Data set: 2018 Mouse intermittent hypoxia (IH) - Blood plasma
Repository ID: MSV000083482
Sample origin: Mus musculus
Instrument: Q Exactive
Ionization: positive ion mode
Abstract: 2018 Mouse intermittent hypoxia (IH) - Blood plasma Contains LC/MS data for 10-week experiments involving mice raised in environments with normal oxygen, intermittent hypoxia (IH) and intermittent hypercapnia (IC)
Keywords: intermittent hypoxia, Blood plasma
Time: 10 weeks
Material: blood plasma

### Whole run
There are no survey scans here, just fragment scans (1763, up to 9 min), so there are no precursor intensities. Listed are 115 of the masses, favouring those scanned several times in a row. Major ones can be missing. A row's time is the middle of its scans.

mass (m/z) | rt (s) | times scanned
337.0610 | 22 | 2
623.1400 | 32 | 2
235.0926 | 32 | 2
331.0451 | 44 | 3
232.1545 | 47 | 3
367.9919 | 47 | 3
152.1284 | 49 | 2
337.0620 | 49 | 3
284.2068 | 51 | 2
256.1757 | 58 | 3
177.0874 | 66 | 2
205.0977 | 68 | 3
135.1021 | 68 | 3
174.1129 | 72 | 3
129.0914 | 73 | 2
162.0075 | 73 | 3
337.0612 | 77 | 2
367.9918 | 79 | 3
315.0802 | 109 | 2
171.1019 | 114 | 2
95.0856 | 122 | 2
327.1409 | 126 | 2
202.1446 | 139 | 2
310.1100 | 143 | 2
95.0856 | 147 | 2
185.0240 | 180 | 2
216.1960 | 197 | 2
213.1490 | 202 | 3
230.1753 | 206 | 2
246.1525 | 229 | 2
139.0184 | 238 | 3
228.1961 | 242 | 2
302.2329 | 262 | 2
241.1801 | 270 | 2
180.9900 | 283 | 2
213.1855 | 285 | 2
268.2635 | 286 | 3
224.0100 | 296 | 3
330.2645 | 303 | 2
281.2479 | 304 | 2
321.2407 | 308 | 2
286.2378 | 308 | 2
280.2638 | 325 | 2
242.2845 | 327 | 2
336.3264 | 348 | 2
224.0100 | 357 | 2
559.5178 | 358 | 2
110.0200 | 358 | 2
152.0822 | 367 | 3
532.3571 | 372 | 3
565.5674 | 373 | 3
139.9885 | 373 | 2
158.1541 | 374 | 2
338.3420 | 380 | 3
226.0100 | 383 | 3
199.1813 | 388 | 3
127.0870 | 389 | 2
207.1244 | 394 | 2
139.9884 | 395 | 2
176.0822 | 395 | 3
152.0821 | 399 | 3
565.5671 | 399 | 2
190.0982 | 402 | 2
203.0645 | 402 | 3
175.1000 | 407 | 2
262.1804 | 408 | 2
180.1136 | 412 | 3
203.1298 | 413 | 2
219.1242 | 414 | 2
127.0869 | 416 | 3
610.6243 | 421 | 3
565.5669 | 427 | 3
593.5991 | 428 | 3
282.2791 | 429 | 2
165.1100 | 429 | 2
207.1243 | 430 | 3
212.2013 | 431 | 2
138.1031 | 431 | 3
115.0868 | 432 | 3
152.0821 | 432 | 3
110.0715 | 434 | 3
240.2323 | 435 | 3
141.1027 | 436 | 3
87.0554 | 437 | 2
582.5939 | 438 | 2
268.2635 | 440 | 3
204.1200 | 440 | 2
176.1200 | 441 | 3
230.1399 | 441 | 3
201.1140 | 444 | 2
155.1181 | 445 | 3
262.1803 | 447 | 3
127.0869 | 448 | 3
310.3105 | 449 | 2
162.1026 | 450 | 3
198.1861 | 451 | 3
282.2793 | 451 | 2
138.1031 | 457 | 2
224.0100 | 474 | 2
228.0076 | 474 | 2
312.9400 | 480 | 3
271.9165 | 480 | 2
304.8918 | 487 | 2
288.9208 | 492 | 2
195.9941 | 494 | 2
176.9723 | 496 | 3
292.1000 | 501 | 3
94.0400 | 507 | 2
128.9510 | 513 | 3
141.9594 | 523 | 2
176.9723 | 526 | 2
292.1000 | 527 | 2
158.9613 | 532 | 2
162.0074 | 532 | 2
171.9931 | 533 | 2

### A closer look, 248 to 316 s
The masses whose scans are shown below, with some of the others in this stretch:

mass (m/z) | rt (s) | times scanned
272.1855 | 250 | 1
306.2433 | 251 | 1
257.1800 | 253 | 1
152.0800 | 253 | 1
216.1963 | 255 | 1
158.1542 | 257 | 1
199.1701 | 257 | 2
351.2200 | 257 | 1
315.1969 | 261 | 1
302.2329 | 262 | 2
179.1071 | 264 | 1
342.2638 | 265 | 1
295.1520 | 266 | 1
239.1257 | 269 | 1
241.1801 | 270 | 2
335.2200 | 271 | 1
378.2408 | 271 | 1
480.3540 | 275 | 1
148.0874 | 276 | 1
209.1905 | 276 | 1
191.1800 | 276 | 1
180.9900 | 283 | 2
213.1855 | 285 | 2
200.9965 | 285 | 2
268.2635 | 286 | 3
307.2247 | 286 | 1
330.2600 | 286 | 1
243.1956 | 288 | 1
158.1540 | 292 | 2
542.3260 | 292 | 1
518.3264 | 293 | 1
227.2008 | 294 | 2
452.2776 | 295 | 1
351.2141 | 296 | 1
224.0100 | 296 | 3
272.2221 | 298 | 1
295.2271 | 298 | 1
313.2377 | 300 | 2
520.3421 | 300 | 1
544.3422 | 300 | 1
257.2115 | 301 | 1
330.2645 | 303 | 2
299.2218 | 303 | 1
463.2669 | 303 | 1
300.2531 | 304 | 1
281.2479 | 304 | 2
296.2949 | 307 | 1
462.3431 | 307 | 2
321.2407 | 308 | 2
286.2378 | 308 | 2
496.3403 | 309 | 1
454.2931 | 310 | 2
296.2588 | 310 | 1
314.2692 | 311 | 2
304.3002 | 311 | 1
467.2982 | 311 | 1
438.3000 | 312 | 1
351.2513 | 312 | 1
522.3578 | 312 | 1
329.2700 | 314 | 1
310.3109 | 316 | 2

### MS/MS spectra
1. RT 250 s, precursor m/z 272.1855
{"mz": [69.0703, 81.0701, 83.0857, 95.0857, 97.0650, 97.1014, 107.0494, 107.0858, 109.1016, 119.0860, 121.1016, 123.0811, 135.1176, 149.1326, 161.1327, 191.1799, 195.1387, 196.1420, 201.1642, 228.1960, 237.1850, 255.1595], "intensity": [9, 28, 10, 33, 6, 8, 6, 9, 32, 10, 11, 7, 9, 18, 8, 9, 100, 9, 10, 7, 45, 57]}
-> C14H26NO4+; most likely C14H22O4 as [M+NH4]+. No structure assigned. Confidence 0.92.
Peaks:
- m/z 69.0703 C5H9+
- m/z 81.0701 C6H9+
- m/z 83.0857 C6H11+
- m/z 95.0857 C7H11+
- m/z 97.0650 C6H9O+
- m/z 97.1014 C7H13+
- m/z 107.0494 C7H7O+
- m/z 107.0858 C8H11+
- m/z 109.1016 C8H13+
- m/z 119.0860 C9H11+
- m/z 121.1016 C9H13+
- m/z 123.0811 C8H11O+
- m/z 135.1176 C10H15+
- m/z 149.1326 C11H17+
- m/z 161.1327 C12H17+
- m/z 195.1387 C12H19O2+ (loss of C2H7NO2)
- m/z 228.1960 C13H26NO2+ (loss of CO2)
- m/z 255.1595 C14H23O4+ (loss of NH3)

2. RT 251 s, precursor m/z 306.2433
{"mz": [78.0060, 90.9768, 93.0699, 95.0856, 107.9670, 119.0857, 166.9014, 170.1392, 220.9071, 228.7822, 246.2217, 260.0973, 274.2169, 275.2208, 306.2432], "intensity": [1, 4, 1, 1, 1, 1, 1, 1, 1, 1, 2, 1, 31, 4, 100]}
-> Composition C19H32NO2+; not identified further. Confidence 1.00.
Peaks:
- m/z 246.2217 C17H28N+ (loss of C2H4O2)
- m/z 274.2169 C18H28NO+ (loss of CH4O)
- m/z 306.2432 C19H32NO2+ precursor

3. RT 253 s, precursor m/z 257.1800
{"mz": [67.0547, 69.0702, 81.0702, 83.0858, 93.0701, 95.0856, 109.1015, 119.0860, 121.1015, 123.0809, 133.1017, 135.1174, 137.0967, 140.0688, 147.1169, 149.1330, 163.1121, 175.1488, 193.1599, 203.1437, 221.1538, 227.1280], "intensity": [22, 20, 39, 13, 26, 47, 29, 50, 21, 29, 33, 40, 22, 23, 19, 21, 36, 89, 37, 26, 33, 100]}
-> Fragments with one fitting formula: 149.1330 C11H17+, 135.1174 C10H15+, 121.1015 C9H13+, 109.1015 C8H13+, 95.0856 C7H11+, 93.0701 C7H9+, 83.0858 C6H11+, 81.0702 C6H9+, 69.0702 C5H9+, 67.0547 C5H7+.

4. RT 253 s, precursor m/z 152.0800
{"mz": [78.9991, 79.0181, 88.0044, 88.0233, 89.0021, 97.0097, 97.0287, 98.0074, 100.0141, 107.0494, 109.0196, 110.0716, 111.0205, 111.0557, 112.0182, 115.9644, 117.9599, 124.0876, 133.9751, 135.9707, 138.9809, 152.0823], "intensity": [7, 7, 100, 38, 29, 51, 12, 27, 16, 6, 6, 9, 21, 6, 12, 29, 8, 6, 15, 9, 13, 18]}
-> Fragments with one fitting formula: 110.0716 C5H8N3+.

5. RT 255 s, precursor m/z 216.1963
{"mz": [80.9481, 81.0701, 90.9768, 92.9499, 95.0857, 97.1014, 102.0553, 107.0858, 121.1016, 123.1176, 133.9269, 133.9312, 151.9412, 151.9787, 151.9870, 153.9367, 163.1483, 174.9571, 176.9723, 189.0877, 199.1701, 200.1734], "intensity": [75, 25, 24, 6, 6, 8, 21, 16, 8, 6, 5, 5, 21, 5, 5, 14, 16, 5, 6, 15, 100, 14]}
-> Composition C12H26NO2+; not identified further. Confidence 1.00.
Peaks:
- m/z 81.0701 C6H9+
- m/z 95.0857 C7H11+
- m/z 97.1014 C7H13+
- m/z 107.0858 C8H11+
- m/z 121.1016 C9H13+
- m/z 123.1176 C9H15+
- m/z 163.1483 C12H19+ (loss of 2 H2O + NH3)
- m/z 199.1701 C12H23O2+ (loss of NH3)

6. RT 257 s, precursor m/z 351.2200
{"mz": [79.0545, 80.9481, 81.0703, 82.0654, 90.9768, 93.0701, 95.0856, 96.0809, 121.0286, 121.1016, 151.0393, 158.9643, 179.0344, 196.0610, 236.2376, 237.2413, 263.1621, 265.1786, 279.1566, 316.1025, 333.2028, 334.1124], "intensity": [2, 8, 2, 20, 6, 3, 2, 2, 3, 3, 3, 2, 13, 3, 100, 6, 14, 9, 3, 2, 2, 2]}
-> Formula candidates: C20H32ClN2O+ 0.15. Fragments with one fitting formula: 82.0654 C5H8N+.

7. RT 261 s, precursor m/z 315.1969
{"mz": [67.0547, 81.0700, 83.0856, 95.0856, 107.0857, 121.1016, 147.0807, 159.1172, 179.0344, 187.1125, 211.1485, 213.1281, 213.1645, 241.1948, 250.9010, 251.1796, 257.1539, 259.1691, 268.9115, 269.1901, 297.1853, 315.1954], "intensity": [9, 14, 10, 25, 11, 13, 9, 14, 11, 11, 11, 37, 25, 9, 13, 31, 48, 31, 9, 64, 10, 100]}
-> Best ion formula, uncertain: C20H27O3+. Confidence 0.79.
Peaks:
- m/z 67.0547 C5H7+
- m/z 81.0700 C6H9+
- m/z 83.0856 C6H11+
- m/z 95.0856 C7H11+
- m/z 107.0857 C8H11+
- m/z 121.1016 C9H13+
- m/z 147.0807 C10H11O+
- m/z 159.1172 C12H15+
- m/z 187.1125 C13H15O+
- m/z 211.1485 C16H19+
- m/z 213.1281 C15H17O+
- m/z 213.1645 C16H21+
- m/z 241.1948 C18H25+ (loss of C2H2O3)
- m/z 251.1796 C19H23+ (loss of CH2O2 + H2O)
- m/z 257.1539 C17H21O2+ (loss of C3H6O)
- m/z 259.1691 C17H23O2+ (loss of C3H4O)
- m/z 269.1901 C19H25O+ (loss of CH2O2)
- m/z 297.1853 C20H25O2+ (loss of H2O)
- m/z 315.1954 C20H27O3+ precursor

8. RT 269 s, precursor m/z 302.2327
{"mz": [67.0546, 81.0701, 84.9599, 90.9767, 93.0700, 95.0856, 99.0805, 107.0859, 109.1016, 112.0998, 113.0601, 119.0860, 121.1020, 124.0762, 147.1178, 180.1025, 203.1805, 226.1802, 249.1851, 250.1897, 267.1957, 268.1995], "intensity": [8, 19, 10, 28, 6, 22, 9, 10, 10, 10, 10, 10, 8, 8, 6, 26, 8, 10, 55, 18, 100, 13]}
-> C16H32NO4+; most likely C16H28O4 as [M+NH4]+. No structure assigned. Confidence 0.96.
Peaks:
- m/z 67.0546 C5H7+
- m/z 81.0701 C6H9+
- m/z 93.0700 C7H9+
- m/z 95.0856 C7H11+
- m/z 99.0805 C6H11O+
- m/z 107.0859 C8H11+
- m/z 109.1016 C8H13+
- m/z 113.0601 C6H9O2+
- m/z 119.0860 C9H11+
- m/z 121.1020 C9H13+
- m/z 147.1178 C11H15+
- m/z 203.1805 C15H23+
- m/z 226.1802 C13H24NO2+ (loss of C3H8O2)
- m/z 249.1851 C16H25O2+ (loss of 2 H2O + NH3)
- m/z 267.1957 C16H27O3+ (loss of H2O + NH3)

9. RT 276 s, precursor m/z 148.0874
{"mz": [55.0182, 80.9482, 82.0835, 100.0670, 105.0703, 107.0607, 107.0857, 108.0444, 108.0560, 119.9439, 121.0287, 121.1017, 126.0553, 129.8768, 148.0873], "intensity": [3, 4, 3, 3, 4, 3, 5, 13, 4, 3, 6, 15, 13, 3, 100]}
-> Fragments with one fitting formula: 108.0560 C5H6N3+, 107.0857 C8H11+, 107.0607 C6H7N2+, 105.0703 C8H9+.

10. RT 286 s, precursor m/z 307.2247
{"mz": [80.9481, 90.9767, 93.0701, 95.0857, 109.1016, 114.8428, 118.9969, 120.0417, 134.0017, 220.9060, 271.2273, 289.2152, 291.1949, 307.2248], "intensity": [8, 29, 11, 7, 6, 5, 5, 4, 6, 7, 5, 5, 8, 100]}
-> Precursor loses H2O to 289.2152. Fragments with one fitting formula: 109.1016 C8H13+, 95.0857 C7H11+, 93.0701 C7H9+.

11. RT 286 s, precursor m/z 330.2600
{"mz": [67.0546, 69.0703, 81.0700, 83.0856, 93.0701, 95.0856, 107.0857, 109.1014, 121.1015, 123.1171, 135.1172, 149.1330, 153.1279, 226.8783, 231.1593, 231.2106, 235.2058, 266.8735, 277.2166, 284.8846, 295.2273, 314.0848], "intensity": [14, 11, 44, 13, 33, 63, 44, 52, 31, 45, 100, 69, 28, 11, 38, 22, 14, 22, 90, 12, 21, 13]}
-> Fragments with one fitting formula: 123.1171 C9H15+, 121.1015 C9H13+, 109.1014 C8H13+, 107.0857 C8H11+, 95.0856 C7H11+, 93.0701 C7H9+, 83.0856 C6H11+, 81.0700 C6H9+, 69.0703 C5H9+, 67.0546 C5H7+.

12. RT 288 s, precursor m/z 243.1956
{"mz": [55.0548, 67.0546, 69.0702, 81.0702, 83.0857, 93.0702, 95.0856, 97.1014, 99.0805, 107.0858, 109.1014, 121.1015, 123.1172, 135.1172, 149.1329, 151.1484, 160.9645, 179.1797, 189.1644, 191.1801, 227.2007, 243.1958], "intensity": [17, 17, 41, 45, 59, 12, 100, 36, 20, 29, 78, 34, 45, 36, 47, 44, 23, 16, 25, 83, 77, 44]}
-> Composition C14H27O3+; not identified further. Confidence 0.99.
Peaks:
- m/z 55.0548 C4H7+
- m/z 67.0546 C5H7+
- m/z 69.0702 C5H9+
- m/z 81.0702 C6H9+
- m/z 83.0857 C6H11+
- m/z 93.0702 C7H9+
- m/z 95.0856 C7H11+
- m/z 97.1014 C7H13+
- m/z 99.0805 C6H11O+
- m/z 107.0858 C8H11+
- m/z 109.1014 C8H13+
- m/z 121.1015 C9H13+
- m/z 123.1172 C9H15+
- m/z 149.1329 C11H17+
- m/z 151.1484 C11H19+ (loss of C3H8O3)
- m/z 179.1797 C13H23+ (loss of CH2O2 + H2O)
- m/z 189.1644 C14H21+ (loss of 3 H2O)
- m/z 243.1958 C14H27O3+ precursor

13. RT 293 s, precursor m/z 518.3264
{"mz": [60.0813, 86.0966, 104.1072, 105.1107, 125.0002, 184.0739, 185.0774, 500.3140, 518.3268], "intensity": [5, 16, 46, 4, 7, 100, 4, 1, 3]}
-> Level 3: LPC 18:3 | C26H48NO7P | [M+H]+.
Peaks:
- m/z 60.0813 C3H10N+
- m/z 86.0966 C5H12N+
- m/z 104.1072 C5H14NO+
- m/z 125.0002 C2H6O4P+
- m/z 184.0739 C5H15NO4P+
- m/z 518.3268 C26H49NO7P+ precursor

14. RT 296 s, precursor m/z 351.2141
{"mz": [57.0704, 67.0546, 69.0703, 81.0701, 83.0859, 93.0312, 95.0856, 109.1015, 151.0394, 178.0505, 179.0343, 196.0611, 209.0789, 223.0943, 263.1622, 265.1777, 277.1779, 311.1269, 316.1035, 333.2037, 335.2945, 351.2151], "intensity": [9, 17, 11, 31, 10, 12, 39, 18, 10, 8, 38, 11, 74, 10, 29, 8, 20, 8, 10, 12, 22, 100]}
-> C18H32NaO5+; most likely C18H32O5 as [M+Na]+. No structure assigned. Confidence 0.90.
Peaks:
- m/z 57.0704 C4H9+
- m/z 67.0546 C5H7+
- m/z 69.0703 C5H9+
- m/z 81.0701 C6H9+
- m/z 83.0859 C6H11+
- m/z 93.0312 C4H6NaO+
- m/z 95.0856 C7H11+
- m/z 109.1015 C8H13+
- m/z 151.0394 C8H7O3+
- m/z 209.0789 C9H14NaO4+
- m/z 223.0943 C10H16NaO4+
- m/z 263.1622 C14H24NaO3+ (loss of C4H8O2)
- m/z 265.1777 C14H26NaO3+ (loss of C4H6O2)
- m/z 277.1779 C15H26NaO3+ (loss of C3H6O2)
- m/z 333.2037 C18H30NaO4+ (loss of H2O)
- m/z 351.2151 C18H32NaO5+ precursor

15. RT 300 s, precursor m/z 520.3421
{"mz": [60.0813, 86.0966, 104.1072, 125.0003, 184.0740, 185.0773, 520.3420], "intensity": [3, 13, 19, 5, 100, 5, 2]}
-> lysophosphatidylcholine; LPC 18:2; C26H50NO7P; [M+H]+.
Peaks:
- m/z 86.0966 C5H12N+
- m/z 104.1072 C5H14NO+
- m/z 125.0003 C2H6O4P+
- m/z 184.0740 C5H15NO4P+
- m/z 520.3420 C26H51NO7P+ precursor

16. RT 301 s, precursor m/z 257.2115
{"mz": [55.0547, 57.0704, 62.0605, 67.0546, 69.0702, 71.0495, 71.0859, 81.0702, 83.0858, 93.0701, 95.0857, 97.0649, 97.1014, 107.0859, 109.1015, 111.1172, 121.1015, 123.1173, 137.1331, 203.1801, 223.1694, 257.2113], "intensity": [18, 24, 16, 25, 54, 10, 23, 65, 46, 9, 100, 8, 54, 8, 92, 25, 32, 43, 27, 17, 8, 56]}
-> Composition C15H29O3+; not identified further. Confidence 1.00.
Peaks:
- m/z 55.0547 C4H7+
- m/z 57.0704 C4H9+
- m/z 67.0546 C5H7+
- m/z 69.0702 C5H9+
- m/z 71.0495 C4H7O+
- m/z 71.0859 C5H11+
- m/z 81.0702 C6H9+
- m/z 83.0858 C6H11+
- m/z 93.0701 C7H9+
- m/z 95.0857 C7H11+
- m/z 97.0649 C6H9O+
- m/z 97.1014 C7H13+
- m/z 107.0859 C8H11+
- m/z 109.1015 C8H13+
- m/z 111.1172 C8H15+
- m/z 121.1015 C9H13+
- m/z 123.1173 C9H15+
- m/z 137.1331 C10H17+
- m/z 203.1801 C15H23+ (loss of 3 H2O)
- m/z 223.1694 C14H23O2+
- m/z 257.2113 C15H29O3+ precursor

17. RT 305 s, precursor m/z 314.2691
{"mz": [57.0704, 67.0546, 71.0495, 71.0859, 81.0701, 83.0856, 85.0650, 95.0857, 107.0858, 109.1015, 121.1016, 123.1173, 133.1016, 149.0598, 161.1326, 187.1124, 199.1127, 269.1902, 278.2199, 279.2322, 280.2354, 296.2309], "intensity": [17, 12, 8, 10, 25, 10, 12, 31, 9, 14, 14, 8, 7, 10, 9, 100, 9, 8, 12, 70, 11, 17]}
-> C18H36NO3+; most likely C18H32O3 as [M+NH4]+. No structure assigned. Confidence 0.93.
Peaks:
- m/z 57.0704 C4H9+
- m/z 67.0546 C5H7+
- m/z 71.0495 C4H7O+
- m/z 71.0859 C5H11+
- m/z 81.0701 C6H9+
- m/z 83.0856 C6H11+
- m/z 85.0650 C5H9O+
- m/z 95.0857 C7H11+
- m/z 107.0858 C8H11+
- m/z 109.1015 C8H13+
- m/z 121.1016 C9H13+
- m/z 123.1173 C9H15+
- m/z 133.1016 C10H13+
- m/z 161.1326 C12H17+
- m/z 279.2322 C18H31O2+ (loss of H2O + NH3)

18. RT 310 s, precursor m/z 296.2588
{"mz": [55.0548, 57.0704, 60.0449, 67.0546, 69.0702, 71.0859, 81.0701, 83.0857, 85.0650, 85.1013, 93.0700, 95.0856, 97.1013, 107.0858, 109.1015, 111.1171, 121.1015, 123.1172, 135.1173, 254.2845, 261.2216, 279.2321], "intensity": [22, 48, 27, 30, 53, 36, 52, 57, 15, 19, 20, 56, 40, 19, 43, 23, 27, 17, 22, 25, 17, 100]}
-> Composition C18H34NO2+; not identified further. Confidence 0.99.
Peaks:
- m/z 55.0548 C4H7+
- m/z 57.0704 C4H9+
- m/z 67.0546 C5H7+
- m/z 69.0702 C5H9+
- m/z 71.0859 C5H11+
- m/z 81.0701 C6H9+
- m/z 83.0857 C6H11+
- m/z 85.0650 C5H9O+
- m/z 85.1013 C6H13+
- m/z 93.0700 C7H9+
- m/z 95.0856 C7H11+
- m/z 97.1013 C7H13+
- m/z 107.0858 C8H11+
- m/z 109.1015 C8H13+
- m/z 111.1171 C8H15+
- m/z 121.1015 C9H13+
- m/z 123.1172 C9H15+
- m/z 135.1173 C10H15+
- m/z 261.2216 C18H29O+ (loss of H2O + NH3)
- m/z 279.2321 C18H31O2+ (loss of NH3)

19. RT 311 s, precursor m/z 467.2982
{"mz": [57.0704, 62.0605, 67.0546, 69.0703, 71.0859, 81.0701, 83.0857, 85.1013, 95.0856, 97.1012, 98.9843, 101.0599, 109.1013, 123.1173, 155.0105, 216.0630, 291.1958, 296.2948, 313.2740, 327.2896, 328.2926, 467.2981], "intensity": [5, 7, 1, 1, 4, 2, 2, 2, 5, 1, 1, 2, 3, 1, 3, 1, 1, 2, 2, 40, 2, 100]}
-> C24H44NaO7+; most likely C24H44O7 as [M+Na]+. No structure assigned. Another ion of the same compound would help confirm this. Confidence 0.92.
Peaks:
- m/z 57.0704 C4H9+
- m/z 71.0859 C5H11+
- m/z 81.0701 C6H9+
- m/z 83.0857 C6H11+
- m/z 85.1013 C6H13+
- m/z 95.0856 C7H11+
- m/z 101.0599 C5H9O2+
- m/z 109.1013 C8H13+
- m/z 313.2740 C19H37O3+
- m/z 327.2896 C20H39O3+
- m/z 467.2981 C24H44NaO7+ precursor

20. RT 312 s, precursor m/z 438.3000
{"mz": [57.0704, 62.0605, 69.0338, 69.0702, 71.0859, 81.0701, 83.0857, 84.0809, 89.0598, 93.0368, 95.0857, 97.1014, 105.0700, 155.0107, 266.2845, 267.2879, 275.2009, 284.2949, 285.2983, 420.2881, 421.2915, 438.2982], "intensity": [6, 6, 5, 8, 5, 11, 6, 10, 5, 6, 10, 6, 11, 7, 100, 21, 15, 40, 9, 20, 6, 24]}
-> Level 3: C21H44NO6P | [M+H]+ | LPE O-16:1 or isomer.
Peaks:
- m/z 81.0701 C6H9+
- m/z 83.0857 C6H11+
- m/z 84.0809 C5H10N+
- m/z 95.0857 C7H11+
- m/z 97.1014 C7H13+
- m/z 155.0107 C3H8O5P+
- m/z 266.2845 C18H36N+
- m/z 284.2949 C18H38NO+
- m/z 420.2881 C21H43NO5P+ (loss of H2O)
- m/z 438.2982 C21H45NO6P+ precursor

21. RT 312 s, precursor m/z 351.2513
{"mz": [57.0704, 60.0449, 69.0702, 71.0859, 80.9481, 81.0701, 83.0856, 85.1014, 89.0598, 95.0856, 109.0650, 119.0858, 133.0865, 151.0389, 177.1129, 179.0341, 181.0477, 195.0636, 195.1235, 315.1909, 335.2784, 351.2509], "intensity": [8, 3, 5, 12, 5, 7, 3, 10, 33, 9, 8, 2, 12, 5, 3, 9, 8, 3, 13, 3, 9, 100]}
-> C19H36NaO4+; most likely C19H36O4 as [M+Na]+. No structure assigned. Confidence 0.93.
Peaks:
- m/z 57.0704 C4H9+
- m/z 69.0702 C5H9+
- m/z 71.0859 C5H11+
- m/z 81.0701 C6H9+
- m/z 83.0856 C6H11+
- m/z 85.1014 C6H13+
- m/z 95.0856 C7H11+
- m/z 109.0650 C7H9O+
- m/z 119.0858 C9H11+
- m/z 181.0477 C7H10NaO4+
- m/z 195.0636 C8H12NaO4+
- m/z 351.2509 C19H36NaO4+ precursor

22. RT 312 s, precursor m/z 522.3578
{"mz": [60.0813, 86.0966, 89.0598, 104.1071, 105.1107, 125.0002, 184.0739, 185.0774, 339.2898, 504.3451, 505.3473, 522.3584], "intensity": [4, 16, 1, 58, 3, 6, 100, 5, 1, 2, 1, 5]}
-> Fragments are those of a lysophosphatidylcholine. Mass fits LPC 18:1, C26H52NO7P, as [M+H]+.
Peaks:
- m/z 86.0966 C5H12N+
- m/z 104.1071 C5H14NO+
- m/z 125.0002 C2H6O4P+
- m/z 184.0739 C5H15NO4P+
- m/z 522.3584 C26H53NO7P+ precursor

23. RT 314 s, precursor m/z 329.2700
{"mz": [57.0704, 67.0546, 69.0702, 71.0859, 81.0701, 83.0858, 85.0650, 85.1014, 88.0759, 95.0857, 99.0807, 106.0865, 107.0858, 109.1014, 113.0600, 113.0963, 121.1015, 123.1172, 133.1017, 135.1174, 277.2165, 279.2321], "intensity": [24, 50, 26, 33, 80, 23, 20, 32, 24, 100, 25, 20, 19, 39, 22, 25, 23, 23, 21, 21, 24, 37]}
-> Elutes with scan 21, and the two masses fit one molecule, C19H36O4, as [M+Na]+ there and [M+H]+ here. A weak lead: FA 18:1;O2 methyl ester, C19H36O4, [M+H]+. Confidence 0.56.
Peaks:
- m/z 57.0704 C4H9+
- m/z 67.0546 C5H7+
- m/z 69.0702 C5H9+
- m/z 71.0859 C5H11+
- m/z 81.0701 C6H9+
- m/z 83.0858 C6H11+
- m/z 85.0650 C5H9O+
- m/z 85.1014 C6H13+
- m/z 95.0857 C7H11+
- m/z 99.0807 C6H11O+
- m/z 107.0858 C8H11+
- m/z 109.1014 C8H13+
- m/z 113.0600 C6H9O2+
- m/z 113.0963 C7H13O+
- m/z 121.1015 C9H13+
- m/z 123.1172 C9H15+
- m/z 133.1017 C10H13+
- m/z 135.1174 C10H15+
- m/z 277.2165 C18H29O2+
- m/z 279.2321 C18H31O2+

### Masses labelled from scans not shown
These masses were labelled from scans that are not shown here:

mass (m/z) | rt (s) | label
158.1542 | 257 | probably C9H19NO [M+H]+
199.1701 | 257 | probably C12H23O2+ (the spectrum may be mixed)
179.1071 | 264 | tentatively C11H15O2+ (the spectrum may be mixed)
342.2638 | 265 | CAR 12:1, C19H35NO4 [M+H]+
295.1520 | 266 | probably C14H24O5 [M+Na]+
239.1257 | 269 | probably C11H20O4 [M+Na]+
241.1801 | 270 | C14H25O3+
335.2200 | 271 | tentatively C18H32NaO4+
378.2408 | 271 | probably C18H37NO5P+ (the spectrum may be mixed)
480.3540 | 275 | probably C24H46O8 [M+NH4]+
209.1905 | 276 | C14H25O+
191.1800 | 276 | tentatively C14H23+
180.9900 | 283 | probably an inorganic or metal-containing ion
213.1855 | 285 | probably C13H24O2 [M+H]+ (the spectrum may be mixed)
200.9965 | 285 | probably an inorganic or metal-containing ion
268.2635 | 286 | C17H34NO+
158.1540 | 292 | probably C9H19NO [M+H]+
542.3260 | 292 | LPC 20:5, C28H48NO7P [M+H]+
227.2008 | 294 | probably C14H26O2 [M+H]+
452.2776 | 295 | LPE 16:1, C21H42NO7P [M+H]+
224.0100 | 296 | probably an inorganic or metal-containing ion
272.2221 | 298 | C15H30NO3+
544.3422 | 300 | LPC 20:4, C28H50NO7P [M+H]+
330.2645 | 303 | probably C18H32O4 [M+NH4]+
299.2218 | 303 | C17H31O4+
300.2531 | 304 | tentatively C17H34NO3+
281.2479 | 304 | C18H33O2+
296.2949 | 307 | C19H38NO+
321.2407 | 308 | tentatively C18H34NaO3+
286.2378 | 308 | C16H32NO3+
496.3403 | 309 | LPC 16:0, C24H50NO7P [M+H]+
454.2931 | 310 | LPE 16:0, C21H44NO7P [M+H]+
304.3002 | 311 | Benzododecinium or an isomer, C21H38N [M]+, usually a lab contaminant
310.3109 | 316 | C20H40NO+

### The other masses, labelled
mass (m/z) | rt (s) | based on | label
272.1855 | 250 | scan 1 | probably C14H22O4 [M+NH4]+
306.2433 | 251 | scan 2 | C19H32NO2+
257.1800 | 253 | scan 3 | unlabelled
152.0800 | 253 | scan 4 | unlabelled
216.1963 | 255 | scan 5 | C12H26NO2+
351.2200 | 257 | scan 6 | unlabelled
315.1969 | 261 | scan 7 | tentatively C20H27O3+
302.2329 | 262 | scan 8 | probably C16H28O4 [M+NH4]+
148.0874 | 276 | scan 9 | unlabelled
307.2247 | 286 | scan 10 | unlabelled
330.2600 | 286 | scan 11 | unlabelled
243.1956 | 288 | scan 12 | C14H27O3+
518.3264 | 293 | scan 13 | LPC 18:3, C26H48NO7P [M+H]+
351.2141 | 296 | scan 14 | probably C18H32O5 [M+Na]+
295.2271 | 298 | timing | probably [M+H-H2O]+ of the molecule that gives 330.2645 (C18H32O4)
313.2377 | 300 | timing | probably [M+H]+ of the molecule that gives 330.2645 (C18H32O4)
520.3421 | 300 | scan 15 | LPC 18:2, C26H50NO7P [M+H]+
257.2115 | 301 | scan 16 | C15H29O3+
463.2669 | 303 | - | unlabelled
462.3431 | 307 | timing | probably [M+NH4]+ of the molecule that gives 467.2982 (C24H44O7)
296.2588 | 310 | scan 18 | C18H34NO2+
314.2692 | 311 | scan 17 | probably C18H32O3 [M+NH4]+
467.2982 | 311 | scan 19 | probably C24H44O7 [M+Na]+
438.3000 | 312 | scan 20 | tentatively LPE O-16:1 or an isomer, C21H44NO6P [M+H]+
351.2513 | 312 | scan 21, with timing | probably [M+Na]+ of the molecule that gives 329.2700 (tentatively FA 18:1;O2 methyl ester)
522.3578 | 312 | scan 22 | LPC 18:1, C26H52NO7P [M+H]+
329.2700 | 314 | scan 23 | tentatively FA 18:1;O2 methyl ester, C19H36O4 [M+H]+

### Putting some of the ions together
- At 303 s, 3 masses probably come from one molecule, C18H32O4: 330.2645 [M+NH4]+, 313.2377 [M+H]+ and 295.2271 [M+H-H2O]+.
- At 311 s, 2 masses probably come from one molecule, C24H44O7: 467.2982 [M+Na]+ and 462.3431 [M+NH4]+.
- At 314 s, 2 masses probably come from one molecule, tentatively FA 18:1;O2 methyl ester (C19H36O4): 329.2700 [M+H]+ and 351.2513 [M+Na]+.